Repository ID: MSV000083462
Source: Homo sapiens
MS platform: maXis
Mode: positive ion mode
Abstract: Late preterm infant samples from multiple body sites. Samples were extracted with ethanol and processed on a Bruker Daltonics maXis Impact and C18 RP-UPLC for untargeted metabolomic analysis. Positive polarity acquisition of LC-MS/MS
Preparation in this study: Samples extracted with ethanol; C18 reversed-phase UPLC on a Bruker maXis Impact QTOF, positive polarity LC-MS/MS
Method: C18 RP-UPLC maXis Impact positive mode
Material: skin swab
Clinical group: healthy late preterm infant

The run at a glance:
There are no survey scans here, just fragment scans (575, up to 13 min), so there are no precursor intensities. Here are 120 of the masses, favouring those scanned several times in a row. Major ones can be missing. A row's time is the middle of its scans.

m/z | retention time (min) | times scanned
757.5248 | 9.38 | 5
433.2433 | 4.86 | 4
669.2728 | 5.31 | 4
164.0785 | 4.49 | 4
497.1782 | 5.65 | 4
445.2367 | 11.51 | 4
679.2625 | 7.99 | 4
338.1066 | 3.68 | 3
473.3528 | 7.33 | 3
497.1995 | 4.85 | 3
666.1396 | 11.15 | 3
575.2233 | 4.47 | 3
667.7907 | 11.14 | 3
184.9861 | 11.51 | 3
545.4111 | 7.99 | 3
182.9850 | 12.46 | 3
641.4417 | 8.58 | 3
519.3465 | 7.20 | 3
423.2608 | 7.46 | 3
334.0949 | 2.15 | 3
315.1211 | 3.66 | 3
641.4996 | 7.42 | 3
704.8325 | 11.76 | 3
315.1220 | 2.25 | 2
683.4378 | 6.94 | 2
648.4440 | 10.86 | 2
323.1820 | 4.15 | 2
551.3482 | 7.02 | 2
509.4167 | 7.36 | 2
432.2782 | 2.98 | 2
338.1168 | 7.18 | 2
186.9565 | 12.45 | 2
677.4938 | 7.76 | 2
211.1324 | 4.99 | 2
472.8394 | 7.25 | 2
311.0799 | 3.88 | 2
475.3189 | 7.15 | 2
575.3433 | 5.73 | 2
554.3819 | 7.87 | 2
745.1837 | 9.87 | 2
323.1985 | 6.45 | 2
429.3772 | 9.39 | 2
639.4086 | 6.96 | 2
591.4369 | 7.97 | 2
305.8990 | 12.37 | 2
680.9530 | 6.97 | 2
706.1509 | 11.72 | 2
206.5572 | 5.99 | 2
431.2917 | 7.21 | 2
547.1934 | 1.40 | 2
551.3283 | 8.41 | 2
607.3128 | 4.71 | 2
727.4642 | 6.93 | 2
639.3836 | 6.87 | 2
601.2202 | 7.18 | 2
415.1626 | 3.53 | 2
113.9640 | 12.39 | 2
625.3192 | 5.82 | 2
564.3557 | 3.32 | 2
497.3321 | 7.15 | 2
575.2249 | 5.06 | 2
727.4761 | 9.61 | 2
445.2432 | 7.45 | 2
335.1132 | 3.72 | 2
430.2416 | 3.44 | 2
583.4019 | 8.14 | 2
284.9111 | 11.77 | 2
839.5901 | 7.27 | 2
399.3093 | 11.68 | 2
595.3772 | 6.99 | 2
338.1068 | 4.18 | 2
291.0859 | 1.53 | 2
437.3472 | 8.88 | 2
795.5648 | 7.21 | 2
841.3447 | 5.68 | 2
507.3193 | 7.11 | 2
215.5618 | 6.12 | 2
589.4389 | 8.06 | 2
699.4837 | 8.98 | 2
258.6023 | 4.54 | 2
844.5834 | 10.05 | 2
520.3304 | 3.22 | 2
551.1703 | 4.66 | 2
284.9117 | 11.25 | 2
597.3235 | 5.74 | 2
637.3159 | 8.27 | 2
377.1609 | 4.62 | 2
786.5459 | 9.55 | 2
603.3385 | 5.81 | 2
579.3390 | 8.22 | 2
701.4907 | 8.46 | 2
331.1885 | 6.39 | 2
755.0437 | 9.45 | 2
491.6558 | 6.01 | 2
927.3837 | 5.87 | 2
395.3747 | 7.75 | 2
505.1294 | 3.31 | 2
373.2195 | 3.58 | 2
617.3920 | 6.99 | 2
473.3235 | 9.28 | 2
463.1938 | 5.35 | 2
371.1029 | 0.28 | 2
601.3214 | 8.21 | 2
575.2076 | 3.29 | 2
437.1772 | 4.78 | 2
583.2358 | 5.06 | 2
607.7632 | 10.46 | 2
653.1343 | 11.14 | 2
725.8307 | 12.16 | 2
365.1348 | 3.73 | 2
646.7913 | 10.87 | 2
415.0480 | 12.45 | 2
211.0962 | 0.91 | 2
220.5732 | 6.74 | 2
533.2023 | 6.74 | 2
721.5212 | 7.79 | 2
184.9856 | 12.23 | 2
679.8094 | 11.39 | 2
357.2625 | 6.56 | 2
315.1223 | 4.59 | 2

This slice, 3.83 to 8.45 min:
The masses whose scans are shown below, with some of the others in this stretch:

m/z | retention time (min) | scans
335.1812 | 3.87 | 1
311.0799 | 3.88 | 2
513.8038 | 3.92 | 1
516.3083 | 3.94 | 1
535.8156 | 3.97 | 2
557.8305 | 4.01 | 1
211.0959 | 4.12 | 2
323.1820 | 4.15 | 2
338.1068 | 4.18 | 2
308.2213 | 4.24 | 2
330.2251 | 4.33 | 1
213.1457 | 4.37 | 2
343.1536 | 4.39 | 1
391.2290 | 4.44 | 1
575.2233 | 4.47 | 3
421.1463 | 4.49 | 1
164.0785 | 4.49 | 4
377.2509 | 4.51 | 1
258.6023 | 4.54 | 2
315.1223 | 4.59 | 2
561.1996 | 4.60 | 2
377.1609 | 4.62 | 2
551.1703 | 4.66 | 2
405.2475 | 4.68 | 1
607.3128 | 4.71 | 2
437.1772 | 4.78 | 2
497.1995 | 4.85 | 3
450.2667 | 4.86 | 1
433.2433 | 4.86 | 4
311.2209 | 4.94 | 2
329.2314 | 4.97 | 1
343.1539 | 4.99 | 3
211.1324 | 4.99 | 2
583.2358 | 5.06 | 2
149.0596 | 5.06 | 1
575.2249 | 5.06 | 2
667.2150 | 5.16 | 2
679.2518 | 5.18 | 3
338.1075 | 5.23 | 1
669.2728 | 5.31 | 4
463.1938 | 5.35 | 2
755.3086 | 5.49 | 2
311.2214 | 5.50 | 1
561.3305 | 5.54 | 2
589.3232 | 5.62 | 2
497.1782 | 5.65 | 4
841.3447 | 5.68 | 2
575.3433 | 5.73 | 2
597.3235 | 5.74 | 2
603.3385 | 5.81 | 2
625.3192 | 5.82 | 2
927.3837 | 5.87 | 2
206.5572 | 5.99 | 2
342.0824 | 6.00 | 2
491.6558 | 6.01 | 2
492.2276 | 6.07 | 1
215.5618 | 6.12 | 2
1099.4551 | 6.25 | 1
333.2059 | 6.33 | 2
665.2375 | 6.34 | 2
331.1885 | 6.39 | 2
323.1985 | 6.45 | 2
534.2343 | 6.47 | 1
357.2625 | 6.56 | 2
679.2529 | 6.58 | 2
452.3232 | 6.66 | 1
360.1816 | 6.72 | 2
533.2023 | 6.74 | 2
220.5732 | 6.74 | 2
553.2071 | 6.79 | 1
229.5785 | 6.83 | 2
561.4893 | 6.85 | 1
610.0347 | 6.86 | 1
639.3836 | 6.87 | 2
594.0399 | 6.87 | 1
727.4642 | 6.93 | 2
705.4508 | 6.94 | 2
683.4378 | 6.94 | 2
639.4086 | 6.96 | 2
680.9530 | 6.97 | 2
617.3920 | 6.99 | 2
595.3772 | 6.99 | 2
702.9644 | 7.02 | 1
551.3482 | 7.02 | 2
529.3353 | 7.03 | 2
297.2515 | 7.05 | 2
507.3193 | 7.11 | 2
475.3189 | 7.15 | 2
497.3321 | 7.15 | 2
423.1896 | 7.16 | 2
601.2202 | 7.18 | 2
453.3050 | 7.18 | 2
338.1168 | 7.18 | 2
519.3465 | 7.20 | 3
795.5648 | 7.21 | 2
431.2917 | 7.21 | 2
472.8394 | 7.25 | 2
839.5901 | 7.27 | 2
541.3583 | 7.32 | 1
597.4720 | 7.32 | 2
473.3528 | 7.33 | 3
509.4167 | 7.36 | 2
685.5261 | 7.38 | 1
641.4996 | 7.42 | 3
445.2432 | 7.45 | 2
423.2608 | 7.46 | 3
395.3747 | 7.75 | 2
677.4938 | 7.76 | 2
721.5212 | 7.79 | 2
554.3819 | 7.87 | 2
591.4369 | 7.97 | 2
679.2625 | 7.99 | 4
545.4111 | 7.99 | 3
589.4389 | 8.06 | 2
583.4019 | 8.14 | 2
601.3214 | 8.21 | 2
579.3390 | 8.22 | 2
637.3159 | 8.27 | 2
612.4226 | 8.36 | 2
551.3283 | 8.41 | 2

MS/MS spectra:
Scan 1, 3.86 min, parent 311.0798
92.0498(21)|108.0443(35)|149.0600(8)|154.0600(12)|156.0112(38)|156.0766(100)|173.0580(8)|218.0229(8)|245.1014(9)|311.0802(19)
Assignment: [M+H]+ of C12H14N4O4S, probably Sulfadimethoxine, COc1cc(NS(=O)(=O)c2ccc(N)cc2)nc(OC)n1. (p = 0.79).
Chance of each structure for C12H14N4O4S [M+H]+:
  Sulfadimethoxine, COc1cc(NS(=O)(=O)c2ccc(N)cc2)nc(OC)n1 79%
  sulphamoprine, COc1cc(OC)nc(NS(=O)(=O)c2ccc(N)cc2)n1 9%
  Sulfadoxine, COc1ncnc(NS(=O)(=O)c2ccc(N)cc2)c1OC 5%
  none of these 7%
Assigned peaks:
  92.0498 C6H6N+
  108.0443 C6H6NO+
  149.0600 C9H9O2+
  154.0600 C6H8N3O2+
  156.0112 C6H6NO2S+
  156.0766 C6H10N3O2+
  218.0229 C6H8N3O4S+
  245.1014 C12H13N4O2+
  311.0802 precursor

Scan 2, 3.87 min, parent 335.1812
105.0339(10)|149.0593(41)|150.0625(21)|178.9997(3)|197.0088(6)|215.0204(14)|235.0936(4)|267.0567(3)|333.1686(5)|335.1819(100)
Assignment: Ion formula probably C17H28NaO5+. This ion alone may not settle the call. (p = 0.68).
Assigned peaks:
  105.0339 C7H5O+
  235.0936 C11H16NaO4+
  335.1819 precursor

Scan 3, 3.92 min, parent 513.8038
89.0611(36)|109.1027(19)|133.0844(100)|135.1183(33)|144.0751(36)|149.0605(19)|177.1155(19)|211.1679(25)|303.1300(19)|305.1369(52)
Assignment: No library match. No formula scored well. By mass alone: 144.0751 C5H10N3O2+, 135.1183 C10H15+, 109.1027 C8H13+, 89.0611 C4H9O2+. Possible markers: 89.0611 (polyethylene glycol unit).

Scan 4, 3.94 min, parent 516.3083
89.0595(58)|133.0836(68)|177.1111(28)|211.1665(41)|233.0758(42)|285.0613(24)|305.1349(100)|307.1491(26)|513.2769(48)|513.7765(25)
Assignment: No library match. No formula scored well. By mass alone: 89.0595 C4H9O2+. Possible markers: 89.0595 (polyethylene glycol unit).

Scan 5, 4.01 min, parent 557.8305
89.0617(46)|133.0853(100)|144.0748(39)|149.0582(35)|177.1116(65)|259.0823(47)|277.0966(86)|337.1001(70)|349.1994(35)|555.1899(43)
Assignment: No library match. No formula scored well. By mass alone: 89.0617 C4H9O2+. Possible markers: 89.0617 (polyethylene glycol unit).

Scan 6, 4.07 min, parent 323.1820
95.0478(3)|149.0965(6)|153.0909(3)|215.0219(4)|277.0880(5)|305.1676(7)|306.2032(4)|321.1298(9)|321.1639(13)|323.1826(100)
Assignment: Composition C16H28NaO5+; not identified further. This scan alone may not settle the call.

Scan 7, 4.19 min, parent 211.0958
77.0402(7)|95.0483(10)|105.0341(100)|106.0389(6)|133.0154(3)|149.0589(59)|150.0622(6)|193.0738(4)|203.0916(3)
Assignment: [M+H]+ of C11H14O4, probably 2-(2-Hydroxyethoxy)ethyl benzoate, O=C(OCCOCCO)c1ccccc1. (p = 0.75). Likely class: Benzene and substituted derivatives.
Chance of each structure for C11H14O4 [M+H]+:
  2-(2-Hydroxyethoxy)ethyl benzoate, O=C(OCCOCCO)c1ccccc1 75%
  none of these 25%
Assigned peaks:
  77.0402 C6H5+ phenyl
  95.0483 C6H7O+
  105.0341 C7H5O+ benzoyl
  149.0589 C9H9O2+

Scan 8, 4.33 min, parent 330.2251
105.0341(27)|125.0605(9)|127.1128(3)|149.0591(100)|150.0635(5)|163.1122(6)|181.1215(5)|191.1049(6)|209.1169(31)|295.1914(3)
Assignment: Likely formula C17H28O5 ([M+NH4]+, ion C17H32NO5+). This scan alone may not settle the call. (p = 0.75).
Assigned peaks:
  105.0341 C7H5O+
  125.0605 C7H9O2+
  149.0591 C9H9O2+
  163.1122 C11H15O+
  181.1215 C11H17O2+

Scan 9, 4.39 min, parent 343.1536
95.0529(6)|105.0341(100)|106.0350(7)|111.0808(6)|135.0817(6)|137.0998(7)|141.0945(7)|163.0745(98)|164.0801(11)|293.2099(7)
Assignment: [M+H]+ of C20H22O5; best candidate, uncertain: Di(propylene glycol) dibenzoate, CC(COCC(C)OC(=O)c1ccccc1)OC(=O)c1ccccc1. (p = 0.59).
Chance of each structure for C20H22O5 [M+H]+:
  Di(propylene glycol) dibenzoate, CC(COCC(C)OC(=O)c1ccccc1)OC(=O)c1ccccc1 59%
  2-(2-benzoyloxypropoxy)propyl benzoate, CC(COC(=O)c1ccccc1)OCC(C)OC(=O)c1ccccc1 11%
  3-(3-benzoyloxypropoxy)propyl benzoate, O=C(OCCCOCCCOC(=O)c1ccccc1)c1ccccc1 10%
  2-(1-benzoyloxypropan-2-yloxy)propyl benzoate, CC(COC(=O)c1ccccc1)OC(C)COC(=O)c1ccccc1 9%
  none of these 11%
Assigned peaks:
  105.0341 C7H5O+
  111.0808 C7H11O+
  135.0817 C9H11O+
  163.0745 C10H11O2+

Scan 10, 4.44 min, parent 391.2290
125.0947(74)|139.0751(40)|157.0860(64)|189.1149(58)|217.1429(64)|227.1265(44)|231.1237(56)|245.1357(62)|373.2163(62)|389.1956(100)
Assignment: Ion formula probably C19H35O8+. (p = 0.58).
Assigned peaks:
  125.0947 C8H13O+
  139.0751 C8H11O2+
  157.0860 C8H13O3+
  217.1429 C11H21O4+
  227.1265 C12H19O4+
  231.1237 C11H19O5+

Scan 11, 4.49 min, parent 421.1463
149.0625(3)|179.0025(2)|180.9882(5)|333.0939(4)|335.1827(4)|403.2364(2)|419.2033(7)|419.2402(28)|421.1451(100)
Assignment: Ion formula probably C19H26NaO9+. This scan alone may not settle the call.

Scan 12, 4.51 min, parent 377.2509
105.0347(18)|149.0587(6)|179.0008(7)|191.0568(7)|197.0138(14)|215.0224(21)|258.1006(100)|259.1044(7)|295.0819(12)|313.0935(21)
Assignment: Ion formula probably C19H37O7+. This scan alone may not settle the call. Much of the strong signal is not assigned to this ion.

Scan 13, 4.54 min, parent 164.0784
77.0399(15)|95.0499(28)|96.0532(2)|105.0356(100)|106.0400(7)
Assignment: Composition C10H11O2+; not identified further. The selected precursor is its M+1 isotope peak. (p = 0.97)

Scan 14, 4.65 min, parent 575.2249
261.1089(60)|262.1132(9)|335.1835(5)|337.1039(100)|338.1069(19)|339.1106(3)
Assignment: Ion formula probably C31H36NaO9+. (p = 0.60).
Assigned peaks:
  261.1089 C13H18NaO4+

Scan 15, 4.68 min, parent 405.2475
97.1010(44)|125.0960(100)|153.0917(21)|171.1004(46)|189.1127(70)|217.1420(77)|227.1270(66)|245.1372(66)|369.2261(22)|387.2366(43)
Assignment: Ion formula probably C20H37O8+.
Assigned peaks:
  97.1010 C7H13+
  125.0960 C8H13O+
  153.0917 C9H13O2+
  171.1004 C9H15O3+
  189.1127 C9H17O4+
  217.1420 C11H21O4+
  227.1270 C12H19O4+
  245.1372 C12H21O5+
  369.2261 C20H33O6+
  387.2366 C20H35O7+

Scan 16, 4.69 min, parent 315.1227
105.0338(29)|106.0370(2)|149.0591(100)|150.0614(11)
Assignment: [M+H]+ of C18H18O5; best candidate, uncertain: Diethylene glycol dibenzoate, O=C(OCCOCCOC(=O)c1ccccc1)c1ccccc1. (p = 0.56).
Chance of each structure for C18H18O5 [M+H]+:
  Diethylene glycol dibenzoate, O=C(OCCOCCOC(=O)c1ccccc1)c1ccccc1 56%
  none of these 44%
Assigned peaks:
  105.0338 C7H5O+
  149.0591 C9H9O2+

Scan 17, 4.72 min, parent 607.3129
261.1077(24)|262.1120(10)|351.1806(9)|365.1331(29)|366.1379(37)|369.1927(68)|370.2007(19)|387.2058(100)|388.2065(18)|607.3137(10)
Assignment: Ion formula probably C33H43N4O7+. This scan alone may not settle the call. (p = 0.64).
Assigned peaks:
  261.1077 C10H17N2O6+
  365.1331 C17H21N2O7+
  366.1379 C21H20NO5+
  607.3137 precursor

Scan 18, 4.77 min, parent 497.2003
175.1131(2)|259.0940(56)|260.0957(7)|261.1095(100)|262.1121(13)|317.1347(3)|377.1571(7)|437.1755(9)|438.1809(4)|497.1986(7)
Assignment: Likely formula C22H34O11 ([M+Na]+, ion C22H34NaO11+). This scan alone may not settle the call. (p = 0.91).
Assigned peaks:
  437.1755 C20H30NaO9+
  497.1986 precursor

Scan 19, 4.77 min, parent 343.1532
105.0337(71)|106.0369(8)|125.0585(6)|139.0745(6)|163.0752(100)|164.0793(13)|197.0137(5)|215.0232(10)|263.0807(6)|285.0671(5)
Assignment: [M+H]+ of C20H22O5; best candidate, uncertain: Di(propylene glycol) dibenzoate, CC(COCC(C)OC(=O)c1ccccc1)OC(=O)c1ccccc1. (p = 0.59).
Chance of each structure for C20H22O5 [M+H]+:
  Di(propylene glycol) dibenzoate, CC(COCC(C)OC(=O)c1ccccc1)OC(=O)c1ccccc1 59%
  2-(2-benzoyloxypropoxy)propyl benzoate, CC(COC(=O)c1ccccc1)OCC(C)OC(=O)c1ccccc1 11%
  3-(3-benzoyloxypropoxy)propyl benzoate, O=C(OCCCOCCCOC(=O)c1ccccc1)c1ccccc1 10%
  2-(1-benzoyloxypropan-2-yloxy)propyl benzoate, CC(COC(=O)c1ccccc1)OC(C)COC(=O)c1ccccc1 9%
  none of these 11%
Assigned peaks:
  105.0337 C7H5O+
  125.0585 C7H9O2+
  139.0745 C8H11O2+
  163.0752 C10H11O2+

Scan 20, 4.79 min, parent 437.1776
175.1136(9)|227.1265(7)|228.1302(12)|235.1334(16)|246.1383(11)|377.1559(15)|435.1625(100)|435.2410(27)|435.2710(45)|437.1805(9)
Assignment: Likely formula C20H30O9 ([M+Na]+, ion C20H30NaO9+).

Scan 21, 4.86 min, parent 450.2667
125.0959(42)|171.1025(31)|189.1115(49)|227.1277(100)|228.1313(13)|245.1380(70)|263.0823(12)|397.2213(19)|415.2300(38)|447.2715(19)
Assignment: Ion formula probably C21H40NO9+.
Assigned peaks:
  125.0959 C8H13O+
  171.1025 C9H15O3+
  189.1115 C9H17O4+
  227.1277 C12H19O4+
  245.1380 C12H21O5+
  397.2213 C21H33O7+
  415.2300 C21H35O8+

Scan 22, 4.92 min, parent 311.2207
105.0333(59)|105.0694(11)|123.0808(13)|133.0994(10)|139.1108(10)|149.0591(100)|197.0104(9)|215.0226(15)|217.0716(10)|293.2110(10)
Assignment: Likely formula C18H30O4 ([M+H]+, ion C18H31O4+). (p = 0.75).
Assigned peaks:
  105.0333 C7H5O+
  105.0694 C8H9+
  123.0808 C8H11O+
  139.1108 C9H15O+
  149.0591 C9H9O2+
  293.2110 C18H29O3+

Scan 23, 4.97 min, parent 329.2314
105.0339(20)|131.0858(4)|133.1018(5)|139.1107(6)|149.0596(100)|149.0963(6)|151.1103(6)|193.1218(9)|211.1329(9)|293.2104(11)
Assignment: Likely formula C18H32O5 ([M+H]+, ion C18H33O5+). This scan alone may not settle the call. (p = 0.72).
Assigned peaks:
  105.0339 C7H5O+
  133.1018 C10H13+
  139.1107 C9H15O+
  149.0596 C9H9O2+
  149.0963 C10H13O+
  151.1103 C10H15O+
  211.1329 C12H19O3+
  293.2104 C18H29O3+

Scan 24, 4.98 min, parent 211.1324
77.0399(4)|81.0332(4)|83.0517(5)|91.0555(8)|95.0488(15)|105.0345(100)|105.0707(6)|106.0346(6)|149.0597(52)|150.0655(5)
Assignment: Likely formula C12H18O3 ([M+H]+, ion C12H19O3+). (p = 0.85).
Assigned peaks:
  77.0399 C6H5+
  81.0332 C5H5O+
  91.0555 C7H7+
  95.0488 C6H7O+
  105.0345 C7H5O+
  105.0707 C8H9+
  149.0597 C9H9O2+

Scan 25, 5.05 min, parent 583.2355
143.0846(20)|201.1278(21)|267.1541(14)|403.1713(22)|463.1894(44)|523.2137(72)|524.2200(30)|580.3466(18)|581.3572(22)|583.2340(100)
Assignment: Ion formula probably C26H40NaO13+. (p = 0.58).
Assigned peaks:
  201.1278 C14H17O+
  267.1541 C13H24NaO4+
  403.1713 C20H28NaO7+
  463.1894 C22H32NaO9+
  523.2137 C24H36NaO11+
  583.2340 precursor

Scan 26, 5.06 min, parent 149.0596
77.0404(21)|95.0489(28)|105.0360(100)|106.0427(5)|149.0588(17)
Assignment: Composition C9H9O2+; not identified further. Much of the strong signal is not assigned to this ion.

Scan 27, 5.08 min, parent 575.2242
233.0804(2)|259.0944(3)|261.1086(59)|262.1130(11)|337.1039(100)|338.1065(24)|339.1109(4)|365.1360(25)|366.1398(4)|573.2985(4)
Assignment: Ion formula probably C31H36NaO9+. (p = 0.60).
Assigned peaks:
  261.1086 C13H18NaO4+

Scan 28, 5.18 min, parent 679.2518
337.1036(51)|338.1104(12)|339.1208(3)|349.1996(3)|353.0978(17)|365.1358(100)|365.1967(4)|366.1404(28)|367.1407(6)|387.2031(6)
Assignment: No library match. Ranked ion formulas (unconfirmed): C40H39O10+, score 0.12.

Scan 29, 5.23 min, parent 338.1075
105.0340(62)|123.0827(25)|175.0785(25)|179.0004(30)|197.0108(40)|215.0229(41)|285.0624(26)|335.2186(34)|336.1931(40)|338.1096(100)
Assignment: Ion formula probably C18H18NaO5+. The selected precursor is its M+1 isotope peak.

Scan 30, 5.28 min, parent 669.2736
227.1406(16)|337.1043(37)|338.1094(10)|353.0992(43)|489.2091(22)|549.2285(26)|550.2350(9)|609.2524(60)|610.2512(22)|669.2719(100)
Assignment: Ion formula probably C30H46NaO15+. (p = 0.69).
Assigned peaks:
  227.1406 C14H20NaO+
  489.2091 C24H34NaO9+
  609.2524 C28H42NaO13+
  669.2719 precursor

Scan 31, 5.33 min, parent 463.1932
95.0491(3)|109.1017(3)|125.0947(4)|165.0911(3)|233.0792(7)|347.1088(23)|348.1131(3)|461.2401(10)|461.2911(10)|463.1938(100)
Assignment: Ion formula probably C22H32NaO9+. This scan alone may not settle the call. (p = 0.87).
Assigned peaks:
  95.0491 C6H7O+
  109.1017 C8H13+
  165.0911 C10H13O2+
  347.1088 C16H20NaO7+
  463.1938 precursor

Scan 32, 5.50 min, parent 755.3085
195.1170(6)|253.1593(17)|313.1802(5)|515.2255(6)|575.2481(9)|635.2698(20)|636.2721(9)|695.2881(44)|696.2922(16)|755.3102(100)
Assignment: Ion formula probably C34H52NaO17+. (p = 0.67).
Assigned peaks:
  515.2255 C26H36NaO9+
  575.2481 C28H40NaO11+
  695.2881 C32H48NaO15+
  755.3102 precursor

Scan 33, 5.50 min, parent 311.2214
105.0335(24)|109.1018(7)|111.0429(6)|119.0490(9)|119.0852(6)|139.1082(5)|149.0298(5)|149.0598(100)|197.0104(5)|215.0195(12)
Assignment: Composition C18H31O4+; not identified further. This scan alone may not settle the call. (p = 0.92).
Assigned peaks:
  105.0335 C7H5O+
  109.1018 C8H13+
  111.0429 C6H7O2+
  119.0490 C8H7O+
  119.0852 C9H11+
  149.0598 C9H9O2+

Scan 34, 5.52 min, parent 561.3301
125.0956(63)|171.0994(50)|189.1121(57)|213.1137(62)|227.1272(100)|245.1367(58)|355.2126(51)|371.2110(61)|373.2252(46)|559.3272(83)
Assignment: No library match. No formula scored well.

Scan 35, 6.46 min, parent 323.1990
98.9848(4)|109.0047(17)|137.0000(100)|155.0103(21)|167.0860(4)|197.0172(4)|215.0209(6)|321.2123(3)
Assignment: [M+H]+ of C15H31O5P; best candidate, uncertain: butyl 3-dibutoxyphosphorylpropanoate, CCCCOC(=O)CCP(=O)(OCCCC)OCCCC. (p = 0.70).
Chance of each structure for C15H31O5P [M+H]+:
  butyl 3-dibutoxyphosphorylpropanoate, CCCCOC(=O)CCP(=O)(OCCCC)OCCCC 70%
  none of these 30%
Assigned peaks:
  109.0047 C2H6O3P+
  137.0000 C3H6O4P+
  155.0103 C3H8O5P+

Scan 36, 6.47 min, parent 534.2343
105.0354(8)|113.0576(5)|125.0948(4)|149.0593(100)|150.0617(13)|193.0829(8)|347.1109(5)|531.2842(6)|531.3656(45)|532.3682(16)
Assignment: Likely formula C27H32O10 ([M+NH4]+, ion C27H36NO10+). This scan alone may not settle the call. (p = 0.87).
Chance of each structure for C27H32O10 [M+NH4]+:
  O=C(CCCC(=O)OCCOCCOC(=O)c1ccccc1)OCCOCCOC(=O)c1ccccc1 (in silico) 13%
  CC(CC(=O)OCCOCCOC(=O)c1ccccc1)C(=O)OCCOCCOC(=O)c1ccccc1 (in silico) 3%
  none of these 84%
Assigned peaks:
  105.0354 C7H5O+
  125.0948 C8H13O+
  149.0593 C9H9O2+
  347.1109 C18H19O7+

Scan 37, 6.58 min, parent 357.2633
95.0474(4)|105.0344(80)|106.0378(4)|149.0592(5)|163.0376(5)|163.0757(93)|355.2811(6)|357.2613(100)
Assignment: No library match. Ranked ion formulas (unconfirmed): C20H37O5+, score 0.72. If right, neutral C20H36O5, [M+H]+. If C20H37O5+: assigned ions: 163.0757 C10H11O2+, 149.0592 C9H9O2+, 105.0344 C7H5O+.

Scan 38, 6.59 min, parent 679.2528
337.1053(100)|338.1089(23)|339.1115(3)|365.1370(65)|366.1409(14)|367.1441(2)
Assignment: Likely formula C19H20O5 ([2M+Na]+, ion C38H40NaO10+). This ion alone may not settle the call. (p = 0.74)

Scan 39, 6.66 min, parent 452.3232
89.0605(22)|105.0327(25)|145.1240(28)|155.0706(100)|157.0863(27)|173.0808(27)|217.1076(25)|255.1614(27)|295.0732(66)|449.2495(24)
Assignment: [M+NH4]+ of C22H42O8; best candidate, uncertain: Bis[2-(2-butoxyethoxy)ethyl] hexandioate, CCCCOCCOCCOC(=O)CCCCC(=O)OCCOCCOCCCC. (p = 0.50).
Chance of each structure for C22H42O8 [M+NH4]+:
  Bis[2-(2-butoxyethoxy)ethyl] hexandioate, CCCCOCCOCCOC(=O)CCCCC(=O)OCCOCCOCCCC 50%
  bis[2-[2-(2-methylpropoxy)ethoxy]ethyl] hexanedioate, CC(C)COCCOCCOC(=O)CCCCC(=O)OCCOCCOCC(C)C 6%
  bis[2-(2-butoxyethoxy)ethyl] 3-methylpentanedioate, CCCCOCCOCCOC(=O)CC(C)CC(=O)OCCOCCOCCCC 5%
  bis[2-(2-butoxyethoxy)ethyl] 2-methylpentanedioate, CCCCOCCOCCOC(=O)CCC(C)C(=O)OCCOCCOCCCC 3%
  none of these 36%
Assigned peaks:
  89.0605 C4H9O2+
  105.0327 C7H5O+
  145.1240 C8H17O2+
  155.0706 C8H11O3+
  157.0863 C8H13O3+
  173.0808 C8H13O4+
  217.1076 C10H17O5+

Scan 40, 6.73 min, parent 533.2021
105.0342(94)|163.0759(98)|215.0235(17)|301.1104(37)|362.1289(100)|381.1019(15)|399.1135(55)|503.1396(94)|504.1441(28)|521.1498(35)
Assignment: Ion formula probably C26H26FN8O4+. The call may need more than this one scan. (p = 0.72).
Chance of each structure for C26H25FN8O4 [M+H]+:
  C#CCN(Cc1cc2c(=O)[nH]c(C)nc2cc1C)c1ccc(C(=O)NC(CCc2nn[nH]n2)C(=O)O)c(F)c1 50%
  none of these 50%

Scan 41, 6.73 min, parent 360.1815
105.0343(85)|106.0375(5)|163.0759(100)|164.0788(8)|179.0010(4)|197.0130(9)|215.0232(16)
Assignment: [M+NH4]+ of C20H22O5; best candidate, uncertain: Di(propylene glycol) dibenzoate, CC(COCC(C)OC(=O)c1ccccc1)OC(=O)c1ccccc1. (p = 0.62).
Chance of each structure for C20H22O5 [M+NH4]+:
  Di(propylene glycol) dibenzoate, CC(COCC(C)OC(=O)c1ccccc1)OC(=O)c1ccccc1 62%
  2-(2-benzoyloxypropoxy)propyl benzoate, CC(COC(=O)c1ccccc1)OCC(C)OC(=O)c1ccccc1 14%
  2-(1-benzoyloxypropan-2-yloxy)propyl benzoate, CC(COC(=O)c1ccccc1)OC(C)COC(=O)c1ccccc1 6%
  3-(3-benzoyloxypropoxy)propyl benzoate, O=C(OCCCOCCCOC(=O)c1ccccc1)c1ccccc1 4%
  none of these 14%
Assigned peaks:
  105.0343 C7H5O+
  163.0759 C10H11O2+

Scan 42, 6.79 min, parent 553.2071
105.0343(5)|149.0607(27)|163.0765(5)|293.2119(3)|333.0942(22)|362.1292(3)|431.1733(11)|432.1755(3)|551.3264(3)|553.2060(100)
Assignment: Likely formula C28H34O10 ([M+Na]+, ion C28H34NaO10+). (p = 0.73).
Chance of each structure for C28H34O10 [M+Na]+:
  bis[2-(2-benzoyloxyethoxy)ethyl] hexanedioate, O=C(CCCCC(=O)OCCOCCOC(=O)c1ccccc1)OCCOCCOC(=O)c1ccccc1 7%
  O=C(CCC(=O)OCCOCCOC(=O)c1ccccc1)OCCCOCCCOC(=O)c1ccccc1 (in silico) 4%
  none of these 89%
Assigned peaks:
  105.0343 C7H5O+
  149.0607 C9H9O2+
  163.0765 C10H11O2+
  553.2060 precursor

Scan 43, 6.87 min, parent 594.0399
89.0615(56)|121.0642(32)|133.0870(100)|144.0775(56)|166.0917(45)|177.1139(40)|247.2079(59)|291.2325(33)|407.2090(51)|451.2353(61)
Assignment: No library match. No formula scored well. By mass alone: 89.0615 C4H9O2+. Possible markers: 89.0615 (polyethylene glycol unit).

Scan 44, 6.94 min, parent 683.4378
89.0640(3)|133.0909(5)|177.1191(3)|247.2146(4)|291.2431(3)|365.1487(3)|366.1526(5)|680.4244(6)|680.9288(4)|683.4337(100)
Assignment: Ion formula probably C35H64NaO11+. This scan alone may not settle the call.

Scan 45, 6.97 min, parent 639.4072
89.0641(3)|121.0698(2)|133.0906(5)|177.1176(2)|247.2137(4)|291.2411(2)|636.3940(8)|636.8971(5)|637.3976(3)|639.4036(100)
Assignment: Ion formula probably C33H60NaO10+. This scan alone may not settle the call.

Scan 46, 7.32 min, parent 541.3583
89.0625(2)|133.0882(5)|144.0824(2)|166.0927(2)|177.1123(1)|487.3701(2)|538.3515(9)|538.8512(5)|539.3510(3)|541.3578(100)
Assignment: Ion formula probably C26H53O11+. The call may need more than this one scan.

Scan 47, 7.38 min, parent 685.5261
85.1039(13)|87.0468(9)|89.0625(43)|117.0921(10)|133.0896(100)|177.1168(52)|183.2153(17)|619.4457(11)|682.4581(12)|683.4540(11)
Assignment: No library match. No formula scored well.

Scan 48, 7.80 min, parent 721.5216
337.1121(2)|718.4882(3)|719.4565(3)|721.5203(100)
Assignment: Ion formula probably C40H74NaO9+. This ion alone may not settle the call.

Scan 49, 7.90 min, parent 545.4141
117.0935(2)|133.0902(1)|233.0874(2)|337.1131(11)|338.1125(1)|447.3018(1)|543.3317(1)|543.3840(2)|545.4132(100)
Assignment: Ion formula probably C32H58NaO5+. This ion alone may not settle the call.

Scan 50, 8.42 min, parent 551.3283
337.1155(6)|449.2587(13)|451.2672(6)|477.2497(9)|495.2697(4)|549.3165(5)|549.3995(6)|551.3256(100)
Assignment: Likely formula C33H43FN2O4 ([M+H]+, ion C33H44FN2O4+). This scan alone may not settle the call. (p = 0.71).
Chance of each structure for C33H43FN2O4 [M+H]+:
  Cc1nc2c(cc(C3CCC(C)(C)CC3)n2C)c(-c2cc(F)c3c(c2C)CCCO3)c1C(OC(C)(C)C)C(=O)O 27%
  none of these 73%
Assigned peaks:
  337.1155 C19H17N2O4+
  477.2497 C30H34FO4+
  495.2697 C29H36FN2O4+
  551.3256 precursor

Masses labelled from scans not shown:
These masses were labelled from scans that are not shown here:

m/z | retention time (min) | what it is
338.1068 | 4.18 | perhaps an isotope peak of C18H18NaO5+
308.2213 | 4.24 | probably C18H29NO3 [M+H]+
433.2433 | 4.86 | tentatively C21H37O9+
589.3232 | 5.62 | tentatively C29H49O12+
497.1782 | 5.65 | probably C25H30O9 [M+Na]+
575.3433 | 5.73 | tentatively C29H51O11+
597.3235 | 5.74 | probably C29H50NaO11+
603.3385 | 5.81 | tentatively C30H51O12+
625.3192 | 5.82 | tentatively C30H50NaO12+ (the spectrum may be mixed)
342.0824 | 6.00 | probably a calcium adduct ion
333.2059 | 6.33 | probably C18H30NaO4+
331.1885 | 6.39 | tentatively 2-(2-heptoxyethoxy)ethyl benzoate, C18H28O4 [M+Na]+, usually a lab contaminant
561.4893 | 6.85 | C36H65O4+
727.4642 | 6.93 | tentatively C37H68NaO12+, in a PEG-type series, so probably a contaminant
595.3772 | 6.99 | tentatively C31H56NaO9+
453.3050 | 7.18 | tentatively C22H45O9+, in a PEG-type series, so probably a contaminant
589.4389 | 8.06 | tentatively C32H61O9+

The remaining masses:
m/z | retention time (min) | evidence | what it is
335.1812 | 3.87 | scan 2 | tentatively C17H28NaO5+
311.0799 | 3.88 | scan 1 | likely Sulfadimethoxine, C12H14N4O4S [M+H]+, often an added standard
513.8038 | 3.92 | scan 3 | unknown
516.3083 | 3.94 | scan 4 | unknown
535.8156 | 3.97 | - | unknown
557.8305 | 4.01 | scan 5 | unknown
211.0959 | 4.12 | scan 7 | likely 2-(2-Hydroxyethoxy)ethyl benzoate, C11H14O4 [M+H]+, usually a lab contaminant
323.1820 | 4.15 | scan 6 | probably C16H28NaO5+
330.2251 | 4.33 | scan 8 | probably C17H28O5 [M+NH4]+
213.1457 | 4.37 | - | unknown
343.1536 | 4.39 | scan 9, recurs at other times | tentatively Di(propylene glycol) dibenzoate, C20H22O5 [M+H]+, usually a lab contaminant (perhaps background, or a peak's tail)
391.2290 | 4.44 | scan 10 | tentatively C19H35O8+
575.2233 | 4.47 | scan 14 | tentatively C31H36NaO9+
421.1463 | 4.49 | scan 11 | tentatively C19H26NaO9+
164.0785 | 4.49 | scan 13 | perhaps an isotope peak of C10H11O2+
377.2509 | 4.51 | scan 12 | tentatively C19H37O7+ (the spectrum may be mixed)
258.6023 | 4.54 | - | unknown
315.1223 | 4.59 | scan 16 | tentatively Diethylene glycol dibenzoate, C18H18O5 [M+H]+, usually a lab contaminant
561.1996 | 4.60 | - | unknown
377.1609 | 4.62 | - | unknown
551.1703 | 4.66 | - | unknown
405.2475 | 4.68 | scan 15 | tentatively C20H37O8+
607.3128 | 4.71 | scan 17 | tentatively C33H43N4O7+
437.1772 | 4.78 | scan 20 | probably C20H30O9 [M+Na]+
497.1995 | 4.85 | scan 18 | probably C22H34O11 [M+Na]+
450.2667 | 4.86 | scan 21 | tentatively C21H40NO9+
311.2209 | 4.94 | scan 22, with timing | probably [M+H-H2O]+ of the molecule that gives 329.2314 (C18H32O5)
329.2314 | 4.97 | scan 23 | probably C18H32O5 [M+H]+
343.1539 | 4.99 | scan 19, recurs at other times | tentatively Di(propylene glycol) dibenzoate, C20H22O5 [M+H]+, usually a lab contaminant (perhaps background, or a peak's tail)
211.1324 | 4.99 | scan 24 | probably C12H18O3 [M+H]+
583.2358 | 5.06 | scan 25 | tentatively C26H40NaO13+
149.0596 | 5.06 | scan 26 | probably C9H9O2+ (the spectrum may be mixed)
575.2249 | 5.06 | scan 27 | tentatively C31H36NaO9+
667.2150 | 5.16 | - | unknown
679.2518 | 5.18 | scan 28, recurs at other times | unknown (perhaps background, or a peak's tail)
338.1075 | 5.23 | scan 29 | perhaps an isotope peak of C18H18NaO5+
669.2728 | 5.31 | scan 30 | tentatively C30H46NaO15+
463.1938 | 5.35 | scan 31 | tentatively C22H32NaO9+
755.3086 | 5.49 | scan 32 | tentatively C34H52NaO17+
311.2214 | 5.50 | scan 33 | probably C18H31O4+
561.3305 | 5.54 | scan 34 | unknown
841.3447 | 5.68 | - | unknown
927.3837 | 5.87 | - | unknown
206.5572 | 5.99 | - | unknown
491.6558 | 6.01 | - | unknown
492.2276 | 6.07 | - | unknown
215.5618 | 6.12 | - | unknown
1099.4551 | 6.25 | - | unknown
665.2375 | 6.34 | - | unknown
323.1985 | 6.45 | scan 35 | tentatively butyl 3-dibutoxyphosphorylpropanoate, C15H31O5P [M+H]+, usually a lab contaminant
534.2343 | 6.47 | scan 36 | probably C27H32O10 [M+NH4]+
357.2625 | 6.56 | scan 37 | unknown
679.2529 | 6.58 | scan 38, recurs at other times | probably C19H20O5 [2M+Na]+ (perhaps background, or a peak's tail)
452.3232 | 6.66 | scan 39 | tentatively Bis[2-(2-butoxyethoxy)ethyl] hexandioate, C22H42O8 [M+NH4]+, usually a lab contaminant
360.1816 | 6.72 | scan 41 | tentatively Di(propylene glycol) dibenzoate, C20H22O5 [M+NH4]+, usually a lab contaminant
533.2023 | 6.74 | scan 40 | tentatively C26H26FN8O4+
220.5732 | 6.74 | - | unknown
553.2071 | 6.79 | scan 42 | probably C28H34O10 [M+Na]+
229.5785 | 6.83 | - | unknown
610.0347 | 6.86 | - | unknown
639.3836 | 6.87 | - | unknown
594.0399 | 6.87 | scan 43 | unknown
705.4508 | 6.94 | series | likely an ethoxylated polymer, in a series with steps of C2H4O
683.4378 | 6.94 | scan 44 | tentatively C35H64NaO11+, in a PEG-type series, so probably a contaminant
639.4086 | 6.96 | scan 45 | tentatively C33H60NaO10+
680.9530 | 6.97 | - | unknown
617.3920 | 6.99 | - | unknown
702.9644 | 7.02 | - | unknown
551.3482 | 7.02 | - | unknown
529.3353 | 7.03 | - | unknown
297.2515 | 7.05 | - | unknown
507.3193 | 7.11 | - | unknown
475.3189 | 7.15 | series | likely an ethoxylated polymer, in a series with steps of C2H4O
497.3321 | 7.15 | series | likely an ethoxylated polymer, in a series with steps of C2H4O
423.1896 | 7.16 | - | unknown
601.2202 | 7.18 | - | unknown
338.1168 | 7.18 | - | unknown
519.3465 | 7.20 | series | likely an ethoxylated polymer, in a series with steps of C2H4O
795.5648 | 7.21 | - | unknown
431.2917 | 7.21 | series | likely an ethoxylated polymer, in a series with steps of C2H4O
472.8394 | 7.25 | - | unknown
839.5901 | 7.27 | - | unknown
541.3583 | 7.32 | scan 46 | tentatively C26H53O11+, in a PEG-type series, so probably a contaminant
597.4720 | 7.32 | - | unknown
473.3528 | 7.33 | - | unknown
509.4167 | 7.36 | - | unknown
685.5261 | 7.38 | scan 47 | unknown
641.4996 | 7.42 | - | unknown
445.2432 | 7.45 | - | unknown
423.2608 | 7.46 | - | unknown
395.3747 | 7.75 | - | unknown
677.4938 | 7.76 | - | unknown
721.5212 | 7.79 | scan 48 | tentatively C40H74NaO9+
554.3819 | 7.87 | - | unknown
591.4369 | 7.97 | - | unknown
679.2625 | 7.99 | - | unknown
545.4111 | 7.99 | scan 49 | tentatively C32H58NaO5+
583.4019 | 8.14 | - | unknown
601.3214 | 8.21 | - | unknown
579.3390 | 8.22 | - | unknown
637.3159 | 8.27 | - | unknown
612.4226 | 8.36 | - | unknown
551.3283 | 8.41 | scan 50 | probably C33H43FN2O4 [M+H]+

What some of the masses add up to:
- At 4.97 min, 2 masses probably come from one molecule, C18H32O5: 329.2314 [M+H]+ and 311.2209 [M+H-H2O]+.